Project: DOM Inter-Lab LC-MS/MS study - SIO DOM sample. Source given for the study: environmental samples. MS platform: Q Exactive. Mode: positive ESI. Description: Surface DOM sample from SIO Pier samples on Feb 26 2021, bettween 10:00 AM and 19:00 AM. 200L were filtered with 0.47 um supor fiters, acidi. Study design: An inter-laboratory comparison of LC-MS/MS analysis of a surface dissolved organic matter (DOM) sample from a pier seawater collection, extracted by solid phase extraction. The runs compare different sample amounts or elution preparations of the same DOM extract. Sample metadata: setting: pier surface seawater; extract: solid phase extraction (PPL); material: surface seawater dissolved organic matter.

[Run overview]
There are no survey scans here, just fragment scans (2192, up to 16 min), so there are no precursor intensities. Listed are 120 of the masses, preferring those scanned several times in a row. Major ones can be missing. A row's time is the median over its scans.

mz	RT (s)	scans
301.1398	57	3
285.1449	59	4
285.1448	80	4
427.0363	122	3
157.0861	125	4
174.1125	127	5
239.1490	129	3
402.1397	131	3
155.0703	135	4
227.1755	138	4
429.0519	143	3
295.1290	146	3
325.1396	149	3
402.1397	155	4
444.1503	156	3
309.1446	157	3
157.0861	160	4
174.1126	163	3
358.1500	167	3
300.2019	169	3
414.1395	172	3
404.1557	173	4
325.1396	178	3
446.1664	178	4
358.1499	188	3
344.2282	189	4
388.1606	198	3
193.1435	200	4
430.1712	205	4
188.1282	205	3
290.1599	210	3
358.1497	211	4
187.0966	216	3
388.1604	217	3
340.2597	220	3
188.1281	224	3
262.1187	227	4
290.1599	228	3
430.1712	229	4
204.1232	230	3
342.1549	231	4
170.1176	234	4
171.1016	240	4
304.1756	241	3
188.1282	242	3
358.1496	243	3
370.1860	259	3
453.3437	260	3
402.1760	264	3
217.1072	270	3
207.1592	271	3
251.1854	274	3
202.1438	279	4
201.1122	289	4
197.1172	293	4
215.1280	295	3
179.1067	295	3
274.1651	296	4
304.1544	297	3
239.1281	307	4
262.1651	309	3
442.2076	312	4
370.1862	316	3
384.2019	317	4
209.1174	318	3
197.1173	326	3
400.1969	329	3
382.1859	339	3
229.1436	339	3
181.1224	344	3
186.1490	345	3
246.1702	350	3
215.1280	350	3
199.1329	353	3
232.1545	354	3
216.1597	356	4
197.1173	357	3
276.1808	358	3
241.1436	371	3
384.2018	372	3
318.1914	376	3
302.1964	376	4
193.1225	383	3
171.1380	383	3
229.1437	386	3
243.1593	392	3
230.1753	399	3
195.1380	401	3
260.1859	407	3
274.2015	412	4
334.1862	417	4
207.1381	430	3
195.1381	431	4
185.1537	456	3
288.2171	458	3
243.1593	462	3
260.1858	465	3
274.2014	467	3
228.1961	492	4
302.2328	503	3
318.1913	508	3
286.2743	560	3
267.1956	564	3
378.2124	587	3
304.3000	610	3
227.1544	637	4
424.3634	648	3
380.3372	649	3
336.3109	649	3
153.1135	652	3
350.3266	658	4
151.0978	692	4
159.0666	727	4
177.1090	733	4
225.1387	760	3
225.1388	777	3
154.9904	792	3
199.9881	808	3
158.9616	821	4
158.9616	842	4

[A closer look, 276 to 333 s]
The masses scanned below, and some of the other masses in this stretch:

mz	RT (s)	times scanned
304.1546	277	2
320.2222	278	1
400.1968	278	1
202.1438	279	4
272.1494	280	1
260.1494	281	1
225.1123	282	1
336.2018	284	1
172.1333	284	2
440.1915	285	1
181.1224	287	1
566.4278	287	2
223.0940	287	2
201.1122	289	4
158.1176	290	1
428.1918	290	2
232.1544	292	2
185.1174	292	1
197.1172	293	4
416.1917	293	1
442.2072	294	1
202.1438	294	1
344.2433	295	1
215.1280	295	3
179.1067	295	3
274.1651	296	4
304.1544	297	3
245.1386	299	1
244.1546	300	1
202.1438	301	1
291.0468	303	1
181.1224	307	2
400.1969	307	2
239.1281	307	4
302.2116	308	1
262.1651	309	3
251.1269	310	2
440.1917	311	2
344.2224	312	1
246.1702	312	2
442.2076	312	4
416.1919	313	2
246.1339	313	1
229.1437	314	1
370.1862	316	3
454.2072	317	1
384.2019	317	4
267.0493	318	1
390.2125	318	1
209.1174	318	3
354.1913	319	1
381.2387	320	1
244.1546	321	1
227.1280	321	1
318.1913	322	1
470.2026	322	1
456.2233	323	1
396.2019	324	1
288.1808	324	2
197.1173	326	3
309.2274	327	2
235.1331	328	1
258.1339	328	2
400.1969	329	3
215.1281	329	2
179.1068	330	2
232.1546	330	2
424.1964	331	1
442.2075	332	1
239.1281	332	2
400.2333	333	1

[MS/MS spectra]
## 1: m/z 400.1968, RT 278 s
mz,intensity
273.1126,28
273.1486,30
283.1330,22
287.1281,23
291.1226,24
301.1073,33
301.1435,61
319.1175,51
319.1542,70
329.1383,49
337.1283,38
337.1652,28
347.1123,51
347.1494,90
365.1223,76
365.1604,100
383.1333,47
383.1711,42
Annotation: Ion C19H30NO8+, likely [M+NH4]+ of C19H26O8; structure open. (p = 0.99).
Annotated peaks:
  383.1711: C19H27O8+ (NH3 lost)
  365.1604: C19H25O7+ (H2O + NH3 lost)
  347.1494: C19H23O6+ (2 H2O + NH3 lost)
  337.1652: C18H25O6+ (CH5NO2 lost)
  337.1283: C17H21O7+
  329.1383: C19H21O5+
  319.1542: C18H23O5+
  319.1175: C17H19O6+
  301.1435: C18H21O4+
  301.1073: C17H17O5+
  291.1226: C16H19O5+
  287.1281: C17H19O4+
  283.1330: C18H19O3+
  273.1486: C17H21O3+
  273.1126: C16H17O4+

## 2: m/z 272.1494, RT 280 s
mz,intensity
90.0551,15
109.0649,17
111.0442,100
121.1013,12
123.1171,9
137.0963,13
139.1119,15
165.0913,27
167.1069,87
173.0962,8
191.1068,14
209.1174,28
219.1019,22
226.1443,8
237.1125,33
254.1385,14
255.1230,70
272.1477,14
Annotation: Ion formula C13H22NO5+; adduct and structure open. (p = 1.00).
Annotated peaks:
  272.1477: C13H22NO5+ precursor
  255.1230: C13H19O5+ (NH3 lost)
  254.1385: C13H20NO4+ (H2O lost)
  237.1125: C13H17O4+ (H2O + NH3 lost)
  226.1443: C12H20NO3+ (CH2O2 lost)
  219.1019: C13H15O3+ (2 H2O + NH3 lost)
  209.1174: C12H17O3+ (CH5NO2 lost)
  191.1068: C12H15O2+
  173.0962: C12H13O+
  167.1069: C10H15O2+
  165.0913: C10H13O2+
  139.1119: C9H15O+
  137.0963: C9H13O+
  123.1171: C9H15+
  121.1013: C9H13+
  111.0442: C6H7O2+
  109.0649: C7H9O+

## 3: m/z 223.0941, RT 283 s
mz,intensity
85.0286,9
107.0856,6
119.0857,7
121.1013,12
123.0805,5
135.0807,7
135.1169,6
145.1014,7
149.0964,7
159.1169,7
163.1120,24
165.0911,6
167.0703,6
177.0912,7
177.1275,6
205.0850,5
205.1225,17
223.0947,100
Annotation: Ion C10H16NaO4+, likely [M+Na]+ of C10H16O4; structure open. (p = 0.75).
Annotated peaks:
  223.0947: C10H16NaO4+ precursor
  167.0703: C9H11O3+
  165.0911: C10H13O2+
  149.0964: C10H13O+
  135.0807: C9H11O+
  123.0805: C8H11O+
  121.1013: C9H13+
  119.0857: C9H11+
  107.0856: C8H11+
  85.0286: C4H5O2+

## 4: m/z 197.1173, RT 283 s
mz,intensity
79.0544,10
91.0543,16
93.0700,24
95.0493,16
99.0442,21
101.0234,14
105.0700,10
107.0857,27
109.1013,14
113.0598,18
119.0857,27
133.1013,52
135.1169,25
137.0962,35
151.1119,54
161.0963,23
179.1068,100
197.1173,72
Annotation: Ion formula C11H17O3+; adduct and structure open. (p = 1.00).
Annotated peaks:
  197.1173: C11H17O3+ precursor
  179.1068: C11H15O2+ (H2O lost)
  161.0963: C11H13O+ (2 H2O lost)
  151.1119: C10H15O+ (CH2O2 lost)
  137.0962: C9H13O+ (C2H4O2 lost)
  135.1169: C10H15+ (CH2O3 lost)
  133.1013: C10H13+ (CH2O2 + H2O lost)
  119.0857: C9H11+ (C2H6O3 lost)
  113.0598: C6H9O2+ (C5H8O lost)
  109.1013: C8H13+ (C3H4O3 lost)
  107.0857: C8H11+ (C3H6O3 lost)
  105.0700: C8H9+ (C3H8O3 lost)
  101.0234: C4H5O3+ (C7H12 lost)
  99.0442: C5H7O2+ (C6H10O lost)
  95.0493: C6H7O+
  93.0700: C7H9+
  91.0543: C7H7+
  79.0544: C6H7+
Chance of each structure for C11H16O3 [M+H]+:
  Loliolide, CC1(C)CC(O)CC2(C)OC(=O)C=C12, p=26%
  other, p=74%

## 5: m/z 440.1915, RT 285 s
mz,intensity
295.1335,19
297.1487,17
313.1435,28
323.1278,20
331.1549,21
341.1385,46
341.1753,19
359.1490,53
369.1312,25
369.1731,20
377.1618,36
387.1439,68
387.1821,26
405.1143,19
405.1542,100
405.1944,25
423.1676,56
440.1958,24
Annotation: Ion C21H30NO9+, likely [M+NH4]+ of C21H26O9; structure open. (p = 0.97).
Annotated peaks:
  440.1958: C21H30NO9+ precursor
  405.1542: C21H25O8+ (H2O + NH3 lost)
  387.1439: C21H23O7+ (2 H2O + NH3 lost)
  359.1490: C20H23O6+
  341.1385: C20H21O5+
  331.1549: C19H23O5+
  323.1278: C20H19O4+
  313.1435: C19H21O4+
  297.1487: C19H21O3+
  295.1335: C19H19O3+

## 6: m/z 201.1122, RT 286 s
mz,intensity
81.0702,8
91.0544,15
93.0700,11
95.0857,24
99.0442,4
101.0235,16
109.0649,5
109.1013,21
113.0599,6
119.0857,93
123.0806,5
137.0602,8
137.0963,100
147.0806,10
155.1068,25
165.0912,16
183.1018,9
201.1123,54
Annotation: Elutes with scan 3, and together they fit one molecule, C10H16O4, as [M+Na]+ there and [M+H]+ here. So this ion is probably C10H17O4+.
Annotated peaks:
  201.1123: C10H17O4+ precursor
  183.1018: C10H15O3+ (H2O lost)
  165.0912: C10H13O2+ (2 H2O lost)
  155.1068: C9H15O2+ (CH2O2 lost)
  147.0806: C10H11O+ (3 H2O lost)
  137.0963: C9H13O+ (CH2O2 + H2O lost)
  137.0602: C8H9O2+
  123.0806: C8H11O+ (C2H6O3 lost)
  119.0857: C9H11+
  113.0599: C6H9O2+ (C4H8O2 lost)
  109.1013: C8H13+ (C2H4O4 lost)
  109.0649: C7H9O+ (C3H8O3 lost)
  101.0235: C4H5O3+
  95.0857: C7H11+
  93.0700: C7H9+
  91.0544: C7H7+
  81.0702: C6H9+

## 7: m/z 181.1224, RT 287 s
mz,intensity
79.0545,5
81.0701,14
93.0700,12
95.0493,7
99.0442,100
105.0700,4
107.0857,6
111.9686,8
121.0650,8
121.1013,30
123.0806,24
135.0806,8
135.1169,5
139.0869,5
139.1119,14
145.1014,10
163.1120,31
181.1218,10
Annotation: Ion formula C11H17O2+; adduct and structure open. (p = 1.00).
Annotated peaks:
  181.1218: C11H17O2+ precursor
  163.1120: C11H15O+ (H2O lost)
  145.1014: C11H13+ (2 H2O lost)
  139.1119: C9H15O+ (C2H2O lost)
  135.1169: C10H15+ (CH2O2 lost)
  135.0806: C9H11O+ (C2H6O lost)
  123.0806: C8H11O+ (C3H6O lost)
  121.1013: C9H13+ (C2H4O2 lost)
  121.0650: C8H9O+ (C3H8O lost)
  107.0857: C8H11+ (C3H6O2 lost)
  99.0442: C5H7O2+ (C6H10 lost)
  95.0493: C6H7O+ (C5H10O lost)
  93.0700: C7H9+ (C4H8O2 lost)
  81.0701: C6H9+
  79.0545: C6H7+

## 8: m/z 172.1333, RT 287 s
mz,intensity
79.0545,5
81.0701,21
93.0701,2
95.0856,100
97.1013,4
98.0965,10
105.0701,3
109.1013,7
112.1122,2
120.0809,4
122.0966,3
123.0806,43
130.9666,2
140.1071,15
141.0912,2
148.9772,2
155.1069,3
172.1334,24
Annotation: Ion formula C9H18NO2+; adduct and structure open. (p = 0.97).
Annotated peaks:
  172.1334: C9H18NO2+ precursor
  140.1071: C8H14NO+ (CH4O lost)
  123.0806: C8H11O+
  109.1013: C8H13+ (CH5NO2 lost)
  98.0965: C6H12N+ (C3H6O2 lost)
  95.0856: C7H11+ (C2H7NO2 lost)
  81.0701: C6H9+ (C3H9NO2 lost)
  79.0545: C6H7+

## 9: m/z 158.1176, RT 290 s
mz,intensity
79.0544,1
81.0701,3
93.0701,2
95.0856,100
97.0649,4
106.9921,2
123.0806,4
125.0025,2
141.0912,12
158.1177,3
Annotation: Ion formula C8H16NO2+; adduct and structure open. (p = 1.00).
Annotated peaks:
  158.1177: C8H16NO2+ precursor
  141.0912: C8H13O2+ (NH3 lost)
  123.0806: C8H11O+ (H2O + NH3 lost)
  95.0856: C7H11+ (CH5NO2 lost)

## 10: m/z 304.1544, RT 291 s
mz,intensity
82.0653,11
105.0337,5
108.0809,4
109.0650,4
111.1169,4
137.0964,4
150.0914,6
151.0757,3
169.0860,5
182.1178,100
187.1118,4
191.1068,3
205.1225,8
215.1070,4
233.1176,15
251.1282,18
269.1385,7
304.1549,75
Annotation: Tentative: Cocaine (C17H21NO4, [M+H]+), COC(=O)C1C(OC(=O)c2ccccc2)CC2CCC1N2C, or a close isomer.
Annotated peaks:
  304.1549: C17H22NO4+ precursor
  182.1178: C10H16NO2+
  150.0914: C9H12NO+
  108.0809: C7H10N+
  105.0337: C7H5O+
  82.0653: C5H8N+

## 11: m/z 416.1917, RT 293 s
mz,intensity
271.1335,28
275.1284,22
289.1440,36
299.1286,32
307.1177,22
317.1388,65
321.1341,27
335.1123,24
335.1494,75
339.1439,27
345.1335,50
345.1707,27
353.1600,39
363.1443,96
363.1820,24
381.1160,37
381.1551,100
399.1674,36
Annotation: Ion C19H30NO9+, likely [M+NH4]+ of C19H26O9; structure open. (p = 0.90).
Annotated peaks:
  381.1551: C19H25O8+ (H2O + NH3 lost)
  363.1443: C19H23O7+ (2 H2O + NH3 lost)
  353.1600: C18H25O7+ (CH5NO2 lost)
  345.1335: C19H21O6+
  339.1439: C17H23O7+ (C2H7NO2 lost)
  335.1494: C18H23O6+
  335.1123: C17H19O7+
  321.1341: C17H21O6+
  317.1388: C18H21O5+
  307.1177: C16H19O6+
  299.1286: C18H19O4+
  289.1440: C17H21O4+
  275.1284: C16H19O4+
  271.1335: C17H19O3+

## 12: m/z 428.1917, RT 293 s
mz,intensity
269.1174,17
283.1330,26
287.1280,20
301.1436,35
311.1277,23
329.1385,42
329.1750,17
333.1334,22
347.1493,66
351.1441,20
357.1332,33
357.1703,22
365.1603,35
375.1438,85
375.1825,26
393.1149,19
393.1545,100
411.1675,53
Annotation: Ion C20H30NO9+, likely [M+NH4]+ of C20H26O9; structure open. (p = 0.97).
Annotated peaks:
  393.1545: C20H25O8+ (H2O + NH3 lost)
  375.1438: C20H23O7+ (2 H2O + NH3 lost)
  365.1603: C19H25O7+ (CH5NO2 lost)
  357.1332: C20H21O6+
  351.1441: C18H23O7+ (C2H7NO2 lost)
  347.1493: C19H23O6+
  333.1334: C18H21O6+
  329.1385: C19H21O5+
  311.1277: C19H19O4+
  301.1436: C18H21O4+
  287.1280: C17H19O4+
  283.1330: C18H19O3+
  269.1174: C17H17O3+

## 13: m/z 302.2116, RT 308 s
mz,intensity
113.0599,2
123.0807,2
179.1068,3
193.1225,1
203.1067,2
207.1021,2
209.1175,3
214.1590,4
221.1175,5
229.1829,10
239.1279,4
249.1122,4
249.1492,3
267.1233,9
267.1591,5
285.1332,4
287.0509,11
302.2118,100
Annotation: Low-mass fragments fit 123.0807 C8H11O+, 113.0599 C6H9O2+.

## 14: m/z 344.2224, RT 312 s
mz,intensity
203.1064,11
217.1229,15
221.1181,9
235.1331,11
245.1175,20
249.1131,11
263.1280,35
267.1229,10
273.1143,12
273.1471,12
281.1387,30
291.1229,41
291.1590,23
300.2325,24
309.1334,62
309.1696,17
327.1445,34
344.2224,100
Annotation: Ion formula C21H30NO3+; adduct and structure open. A better scan would help confirm this.

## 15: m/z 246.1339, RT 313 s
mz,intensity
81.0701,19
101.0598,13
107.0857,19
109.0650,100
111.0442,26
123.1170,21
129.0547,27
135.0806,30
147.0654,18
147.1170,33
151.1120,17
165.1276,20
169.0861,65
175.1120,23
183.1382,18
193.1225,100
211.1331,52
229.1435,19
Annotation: Ion C11H20NO5+, likely [M+NH4]+ of C11H16O5; structure open. (p = 0.95).
Annotated peaks:
  169.0861: C9H13O3+ (C2H7NO2 lost)
  151.1120: C10H15O+ (CH5NO4 lost)
  147.0654: C6H11O4+ (C5H9NO lost)
  135.0806: C9H11O+
  129.0547: C6H9O3+
  123.1170: C9H15+
  111.0442: C6H7O2+
  109.0650: C7H9O+
  107.0857: C8H11+
  101.0598: C5H9O2+
  81.0701: C6H9+

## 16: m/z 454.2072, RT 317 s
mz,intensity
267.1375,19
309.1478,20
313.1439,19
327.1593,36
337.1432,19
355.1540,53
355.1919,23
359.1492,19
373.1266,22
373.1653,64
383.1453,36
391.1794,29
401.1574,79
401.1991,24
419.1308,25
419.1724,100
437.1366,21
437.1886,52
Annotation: Ion formula probably C22H32NO9+. This spectrum alone may not be enough to confirm it.

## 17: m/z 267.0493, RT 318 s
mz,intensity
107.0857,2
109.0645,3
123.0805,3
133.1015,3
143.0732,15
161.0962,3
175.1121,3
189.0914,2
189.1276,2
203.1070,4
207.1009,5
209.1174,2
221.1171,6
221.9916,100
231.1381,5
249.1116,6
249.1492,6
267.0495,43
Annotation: Ion C12H16BrN2+, likely [M+H]+ of C12H15BrN2; structure open. (p = 0.96).
Annotated peaks:
  267.0495: C12H16BrN2+ precursor
  221.9916: C10H9BrN+ (C2H7N lost)
  143.0732: C10H9N+•

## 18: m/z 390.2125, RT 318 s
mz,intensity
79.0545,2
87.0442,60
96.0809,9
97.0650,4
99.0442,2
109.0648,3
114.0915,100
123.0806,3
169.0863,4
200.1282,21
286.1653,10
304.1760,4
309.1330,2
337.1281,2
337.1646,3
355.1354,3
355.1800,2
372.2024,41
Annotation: Ion formula C18H32NO8+; adduct and structure open. (p = 0.97).
Annotated peaks:
  372.2024: C18H30NO7+ (H2O lost)
  286.1653: C14H24NO5+
  200.1282: C10H18NO3+
  169.0863: C9H13O3+
  114.0915: C6H12NO+
  96.0809: C6H10N+
  87.0442: C4H7O2+

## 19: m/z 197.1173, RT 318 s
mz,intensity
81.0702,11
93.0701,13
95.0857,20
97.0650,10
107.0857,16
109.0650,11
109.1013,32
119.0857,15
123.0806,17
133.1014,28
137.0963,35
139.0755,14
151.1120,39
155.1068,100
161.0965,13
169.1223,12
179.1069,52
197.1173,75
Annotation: [M+H]+ of C11H16O3; best candidate, uncertain: Loliolide, CC1(C)CC(O)CC2(C)OC(=O)C=C12. (p = 0.54).
Annotated peaks:
  197.1173: C11H17O3+ precursor
  179.1069: C11H15O2+ (H2O lost)
  169.1223: C10H17O2+ (CO lost)
  161.0965: C11H13O+ (2 H2O lost)
  155.1068: C9H15O2+ (C2H2O lost)
  151.1120: C10H15O+ (CH2O2 lost)
  139.0755: C8H11O2+ (C3H6O lost)
  137.0963: C9H13O+ (C2H4O2 lost)
  133.1014: C10H13+ (CH2O2 + H2O lost)
  123.0806: C8H11O+ (C3H6O2 lost)
  119.0857: C9H11+ (C2H6O3 lost)
  109.1013: C8H13+ (C3H4O3 lost)
  109.0650: C7H9O+ (C4H8O2 lost)
  107.0857: C8H11+ (C3H6O3 lost)
  97.0650: C6H9O+
  95.0857: C7H11+
  93.0701: C7H9+
  81.0702: C6H9+
Chance of each structure for C11H16O3 [M+H]+:
  Loliolide, CC1(C)CC(O)CC2(C)OC(=O)C=C12, p=54%
  2-acetyl-4,4,6-trimethylcyclohexane-1,3-dione, CC(=O)C1C(=O)C(C)CC(C)(C)C1=O, p=3%
  other, p=43%

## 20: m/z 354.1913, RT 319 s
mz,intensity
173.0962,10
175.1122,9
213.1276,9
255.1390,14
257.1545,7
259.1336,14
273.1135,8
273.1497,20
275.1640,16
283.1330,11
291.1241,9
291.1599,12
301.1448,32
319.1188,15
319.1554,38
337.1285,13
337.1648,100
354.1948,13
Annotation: Ion C18H28NO6+, likely [M+NH4]+ of C18H24O6; structure open. (p = 1.00).
Annotated peaks:
  354.1948: C18H28NO6+ precursor
  337.1648: C18H25O6+ (NH3 lost)
  301.1448: C18H21O4+ (2 H2O + NH3 lost)
  291.1599: C17H23O4+ (CH5NO2 lost)
  283.1330: C18H19O3+
  275.1640: C17H23O3+ (CH5NO3 lost)
  273.1497: C17H21O3+
  259.1336: C16H19O3+
  257.1545: C17H21O2+
  255.1390: C17H19O2+
  213.1276: C15H17O+
  175.1122: C12H15O+
  173.0962: C12H13O+

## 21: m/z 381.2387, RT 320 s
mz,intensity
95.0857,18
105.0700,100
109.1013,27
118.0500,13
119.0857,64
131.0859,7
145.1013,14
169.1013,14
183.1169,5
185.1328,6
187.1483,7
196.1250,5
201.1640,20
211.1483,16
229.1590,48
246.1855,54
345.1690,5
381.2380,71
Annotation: Formula C20H32N2O5 ([M+H]+), rings plus double bonds: 6. No structure assigned.
Annotated peaks:
  381.2380: C20H33N2O5+ precursor
  246.1855: C16H24NO+
  229.1590: C16H21O+
  201.1640: C15H21+
  187.1483: C14H19+
  185.1328: C14H17+
  183.1169: C14H15+
  169.1013: C13H13+
  145.1013: C11H13+
  131.0859: C10H11+
  119.0857: C9H11+
  118.0500: C4H8NO3+
  109.1013: C8H13+
  105.0700: C8H9+
  95.0857: C7H11+

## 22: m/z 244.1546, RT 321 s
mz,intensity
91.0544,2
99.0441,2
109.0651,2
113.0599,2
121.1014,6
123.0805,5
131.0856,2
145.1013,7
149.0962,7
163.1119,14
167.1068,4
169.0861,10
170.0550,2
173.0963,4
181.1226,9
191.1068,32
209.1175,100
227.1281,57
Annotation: Ion formula C12H22NO4+; adduct and structure open. (p = 1.00).
Annotated peaks:
  227.1281: C12H19O4+ (NH3 lost)
  209.1175: C12H17O3+ (H2O + NH3 lost)
  191.1068: C12H15O2+ (2 H2O + NH3 lost)
  181.1226: C11H17O2+ (CH5NO2 lost)
  169.0861: C9H13O3+ (C3H9NO lost)
  163.1119: C11H15O+
  149.0962: C10H13O+
  145.1013: C11H13+
  123.0805: C8H11O+
  121.1014: C9H13+

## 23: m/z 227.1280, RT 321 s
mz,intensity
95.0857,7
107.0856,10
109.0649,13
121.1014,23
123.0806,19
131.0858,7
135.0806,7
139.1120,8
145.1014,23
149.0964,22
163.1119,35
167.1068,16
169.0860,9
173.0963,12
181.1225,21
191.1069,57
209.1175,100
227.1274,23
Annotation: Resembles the [M+H]+ spectrum of 3-Butylidene-6,7-dihydroxy-4,5,6,7-tetrahydro-2-benzofuran-1(3H)-one (CCC=Cc1oc(O)c2c1CCC(O)C2O, m/z 225.1121); the precursor differs by +H2. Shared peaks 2, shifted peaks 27. That gives C12H18O4 ([M+H]+). The scaffold is a hypothesis.
Annotated peaks:
  227.1274: C12H19O4+ precursor
  209.1175: C12H17O3+ (H2O lost)
  191.1069: C12H15O2+ (2 H2O lost)
  181.1225: C11H17O2+ (CH2O2 lost)
  167.1068: C10H15O2+ (C2H4O2 lost)
  163.1119: C11H15O+ (CH2O2 + H2O lost)
  149.0964: C10H13O+ (C2H6O3 lost)
  145.1014: C11H13+
  139.1120: C9H15O+ (C3H4O3 lost)
  135.0806: C9H11O+ (C3H8O3 lost)
  131.0858: C10H11+
  123.0806: C8H11O+
  121.1014: C9H13+
  109.0649: C7H9O+
  107.0856: C8H11+
  95.0857: C7H11+

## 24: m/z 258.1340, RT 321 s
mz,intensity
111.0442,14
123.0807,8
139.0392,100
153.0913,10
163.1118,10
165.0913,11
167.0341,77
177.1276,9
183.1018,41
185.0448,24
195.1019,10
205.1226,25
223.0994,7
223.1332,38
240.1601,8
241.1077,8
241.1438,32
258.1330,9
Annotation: Ion C12H20NO5+, likely [M+NH4]+ of C12H16O5; structure open. (p = 0.93).
Annotated peaks:
  258.1330: C12H20NO5+ precursor
  241.1077: C12H17O5+ (NH3 lost)
  195.1019: C11H15O3+ (CH5NO2 lost)
  185.0448: C8H9O5+ (C4H11N lost)
  183.1018: C10H15O3+ (C2H5NO2 lost)
  165.0913: C10H13O2+ (C2H7NO3 lost)
  163.1118: C11H15O+ (CH5NO4 lost)
  153.0913: C9H13O2+
  139.0392: C7H7O3+
  123.0807: C8H11O+
  111.0442: C6H7O2+

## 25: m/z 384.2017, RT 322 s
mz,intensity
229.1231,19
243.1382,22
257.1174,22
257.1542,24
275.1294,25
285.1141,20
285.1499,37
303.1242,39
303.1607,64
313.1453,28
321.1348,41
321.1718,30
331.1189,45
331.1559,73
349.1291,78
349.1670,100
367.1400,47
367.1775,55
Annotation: Ion C19H30NO7+, likely [M+NH4]+ of C19H26O7; structure open.

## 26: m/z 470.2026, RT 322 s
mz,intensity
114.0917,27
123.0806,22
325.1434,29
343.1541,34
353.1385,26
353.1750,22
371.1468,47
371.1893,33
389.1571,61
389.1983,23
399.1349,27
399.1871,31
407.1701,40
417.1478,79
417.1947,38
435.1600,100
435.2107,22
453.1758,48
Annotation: Ion formula C22H32NO10+; adduct and structure open. (p = 1.00).
Annotated peaks:
  453.1758: C22H29O10+ (NH3 lost)
  407.1701: C21H27O8+ (CH5NO2 lost)
  353.1385: C21H21O5+
  343.1541: C20H23O5+
  325.1434: C20H21O4+
  123.0806: C8H11O+

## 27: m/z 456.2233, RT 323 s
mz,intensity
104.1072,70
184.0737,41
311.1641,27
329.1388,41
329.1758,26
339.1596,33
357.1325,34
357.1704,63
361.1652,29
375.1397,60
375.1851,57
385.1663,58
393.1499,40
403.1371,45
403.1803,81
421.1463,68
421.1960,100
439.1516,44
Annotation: Low-mass fragments fit 104.1072 C5H14NO+. Commonly read as 104.1072 (choline), though other structures fit.

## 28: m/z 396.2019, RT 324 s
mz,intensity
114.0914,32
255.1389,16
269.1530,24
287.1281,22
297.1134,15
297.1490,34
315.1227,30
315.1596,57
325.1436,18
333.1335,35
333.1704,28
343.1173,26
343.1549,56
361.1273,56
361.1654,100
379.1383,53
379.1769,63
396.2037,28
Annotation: Ion formula C20H30NO7+; adduct and structure open. (p = 1.00).
Annotated peaks:
  396.2037: C20H30NO7+ precursor
  361.1654: C20H25O6+ (H2O + NH3 lost)
  343.1549: C20H23O5+ (2 H2O + NH3 lost)
  333.1704: C19H25O5+ (CH5NO2 lost)
  333.1335: C18H21O6+
  325.1436: C20H21O4+
  315.1596: C19H23O4+
  315.1227: C18H19O5+
  297.1490: C19H21O3+
  297.1134: C18H17O4+
  287.1281: C17H19O4+
  269.1530: C18H21O2+
  255.1389: C17H19O2+

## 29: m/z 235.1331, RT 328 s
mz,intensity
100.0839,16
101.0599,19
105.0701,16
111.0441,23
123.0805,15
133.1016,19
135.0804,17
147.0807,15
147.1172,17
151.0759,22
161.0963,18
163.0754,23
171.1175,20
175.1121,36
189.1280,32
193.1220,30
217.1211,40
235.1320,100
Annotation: Ion formula C14H19O3+; adduct and structure open. (p = 1.00).
Annotated peaks:
  235.1320: C14H19O3+ precursor
  193.1220: C12H17O2+ (C2H2O lost)
  189.1280: C13H17O+ (CH2O2 lost)
  175.1121: C12H15O+ (C2H4O2 lost)
  171.1175: C13H15+ (CH2O2 + H2O lost)
  163.0754: C10H11O2+ (C4H8O lost)
  161.0963: C11H13O+ (C3H6O2 lost)
  151.0759: C9H11O2+ (C5H8O lost)
  147.1172: C11H15+ (C3H4O3 lost)
  147.0807: C10H11O+ (C4H8O2 lost)
  135.0804: C9H11O+
  133.1016: C10H13+
  123.0805: C8H11O+
  111.0441: C6H7O2+
  105.0701: C8H9+
  101.0599: C5H9O2+

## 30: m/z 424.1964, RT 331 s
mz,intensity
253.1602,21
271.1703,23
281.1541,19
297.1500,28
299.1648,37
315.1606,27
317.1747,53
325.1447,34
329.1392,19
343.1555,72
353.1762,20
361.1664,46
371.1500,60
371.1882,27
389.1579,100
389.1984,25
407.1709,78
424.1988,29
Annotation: Ion C21H30NO8+, likely [M+NH4]+ of C21H26O8; structure open. (p = 0.91).
Annotated peaks:
  424.1988: C21H30NO8+ precursor
  407.1709: C21H27O8+ (NH3 lost)
  371.1500: C21H23O6+ (2 H2O + NH3 lost)
  329.1392: C19H21O5+
  325.1447: C20H21O4+
  317.1747: C19H25O4+
  299.1648: C19H23O3+
  281.1541: C19H21O2+
  271.1703: C18H23O2+

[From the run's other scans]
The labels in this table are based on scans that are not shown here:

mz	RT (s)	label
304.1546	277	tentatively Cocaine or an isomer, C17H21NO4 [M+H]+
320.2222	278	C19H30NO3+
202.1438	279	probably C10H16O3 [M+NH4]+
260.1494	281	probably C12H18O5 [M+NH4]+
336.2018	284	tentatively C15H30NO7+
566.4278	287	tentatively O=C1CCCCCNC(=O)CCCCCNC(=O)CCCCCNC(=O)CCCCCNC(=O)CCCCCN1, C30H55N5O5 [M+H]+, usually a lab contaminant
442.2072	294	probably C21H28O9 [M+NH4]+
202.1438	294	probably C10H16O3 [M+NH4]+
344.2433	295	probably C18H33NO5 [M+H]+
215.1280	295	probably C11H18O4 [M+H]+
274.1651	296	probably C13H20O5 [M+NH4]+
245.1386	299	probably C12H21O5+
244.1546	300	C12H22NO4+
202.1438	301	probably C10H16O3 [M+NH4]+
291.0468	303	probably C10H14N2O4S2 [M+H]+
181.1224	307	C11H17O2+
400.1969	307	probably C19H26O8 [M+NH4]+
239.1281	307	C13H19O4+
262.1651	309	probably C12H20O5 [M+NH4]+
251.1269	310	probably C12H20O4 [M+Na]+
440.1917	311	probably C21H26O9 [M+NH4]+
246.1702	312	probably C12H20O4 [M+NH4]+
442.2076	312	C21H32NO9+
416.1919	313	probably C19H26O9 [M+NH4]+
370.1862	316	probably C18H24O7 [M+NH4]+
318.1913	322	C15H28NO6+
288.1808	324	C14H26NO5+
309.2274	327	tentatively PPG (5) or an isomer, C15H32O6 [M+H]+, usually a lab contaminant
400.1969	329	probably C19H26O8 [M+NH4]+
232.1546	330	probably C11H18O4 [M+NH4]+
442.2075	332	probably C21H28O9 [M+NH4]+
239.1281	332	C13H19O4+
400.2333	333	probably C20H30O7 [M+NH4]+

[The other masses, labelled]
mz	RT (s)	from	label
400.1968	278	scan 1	probably C19H26O8 [M+NH4]+
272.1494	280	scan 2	C13H22NO5+
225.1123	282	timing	probably [M+H-H2O]+ of the molecule that gives 260.1494 (C12H18O5)
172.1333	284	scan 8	C9H18NO2+
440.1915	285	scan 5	probably C21H26O9 [M+NH4]+
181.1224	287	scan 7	C11H17O2+
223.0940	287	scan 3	probably C10H16O4 [M+Na]+
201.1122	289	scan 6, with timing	probably [M+H]+ of the molecule that gives 223.0940 (C10H16O4)
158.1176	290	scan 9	C8H16NO2+
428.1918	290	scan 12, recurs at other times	probably C20H26O9 [M+NH4]+ (perhaps background, or a peak's tail)
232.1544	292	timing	probably [M+NH4]+ of the molecule that gives 215.1280 (C11H18O4)
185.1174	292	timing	probably [M+H]+ of the molecule that gives 202.1438 (C10H16O3)
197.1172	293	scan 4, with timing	probably [M+H-H2O]+ of the molecule that gives 215.1280 (C11H18O4)
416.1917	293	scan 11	probably C19H26O9 [M+NH4]+
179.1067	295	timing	probably [M+H-2H2O]+ of the molecule that gives 215.1280 (C11H18O4)
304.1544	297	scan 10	tentatively Cocaine or an isomer, C17H21NO4 [M+H]+
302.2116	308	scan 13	unknown
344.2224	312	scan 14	probably C21H30NO3+
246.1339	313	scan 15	probably C11H16O5 [M+NH4]+
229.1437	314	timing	probably [M+H]+ of the molecule that gives 246.1702 (C12H20O4)
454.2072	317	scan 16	tentatively C22H32NO9+
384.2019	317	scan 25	probably C19H26O7 [M+NH4]+
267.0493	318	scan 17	probably C12H15BrN2 [M+H]+
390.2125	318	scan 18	C18H32NO8+
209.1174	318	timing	probably [M+H-H2O]+ of the molecule that gives 227.1280 (C12H18O4)
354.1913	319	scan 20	probably C18H24O6 [M+NH4]+
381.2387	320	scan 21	probably C20H32N2O5 [M+H]+
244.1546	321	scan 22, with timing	probably [M+NH4]+ of the molecule that gives 227.1280 (C12H18O4)
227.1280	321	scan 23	probably C12H18O4 [M+H]+
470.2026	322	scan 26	C22H32NO10+
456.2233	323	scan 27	unknown
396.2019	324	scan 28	C20H30NO7+
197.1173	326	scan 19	tentatively Loliolide, C11H16O3 [M+H]+
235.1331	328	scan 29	C14H19O3+
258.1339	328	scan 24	probably C12H16O5 [M+NH4]+
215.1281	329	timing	probably [M+H]+ of the molecule that gives 232.1546 (C11H18O4)
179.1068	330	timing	probably [M+H-H2O]+ of the molecule that gives 197.1173 (tentatively Loliolide)
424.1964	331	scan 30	probably C21H26O8 [M+NH4]+

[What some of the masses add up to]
- At 281 s, 2 masses probably come from one molecule, C12H18O5: 260.1494 [M+NH4]+ and 225.1123 [M+H-H2O]+.
- At 287 s, 2 masses probably come from one molecule, C10H16O4: 223.0940 [M+Na]+ and 201.1122 [M+H]+.
- At 294 s, 2 masses probably come from one molecule, C10H16O3: 202.1438 [M+NH4]+ and 185.1174 [M+H]+.
- At 295 s, 4 masses probably come from one molecule, C11H18O4: 215.1280 [M+H]+, 232.1544 [M+NH4]+, 197.1172 [M+H-H2O]+ and 179.1067 [M+H-2H2O]+.
- At 312 s, 2 masses probably come from one molecule, C12H20O4: 246.1702 [M+NH4]+ and 229.1437 [M+H]+.
- At 321 s, 3 masses probably come from one molecule, C12H18O4: 227.1280 [M+H]+, 244.1546 [M+NH4]+ and 209.1174 [M+H-H2O]+.
- At 326 s, 2 masses probably come from one molecule, tentatively Loliolide (C11H16O3): 197.1173 [M+H]+ and 179.1068 [M+H-H2O]+.
- At 330 s, 2 masses probably come from one molecule, C11H18O4: 232.1546 [M+NH4]+ and 215.1281 [M+H]+.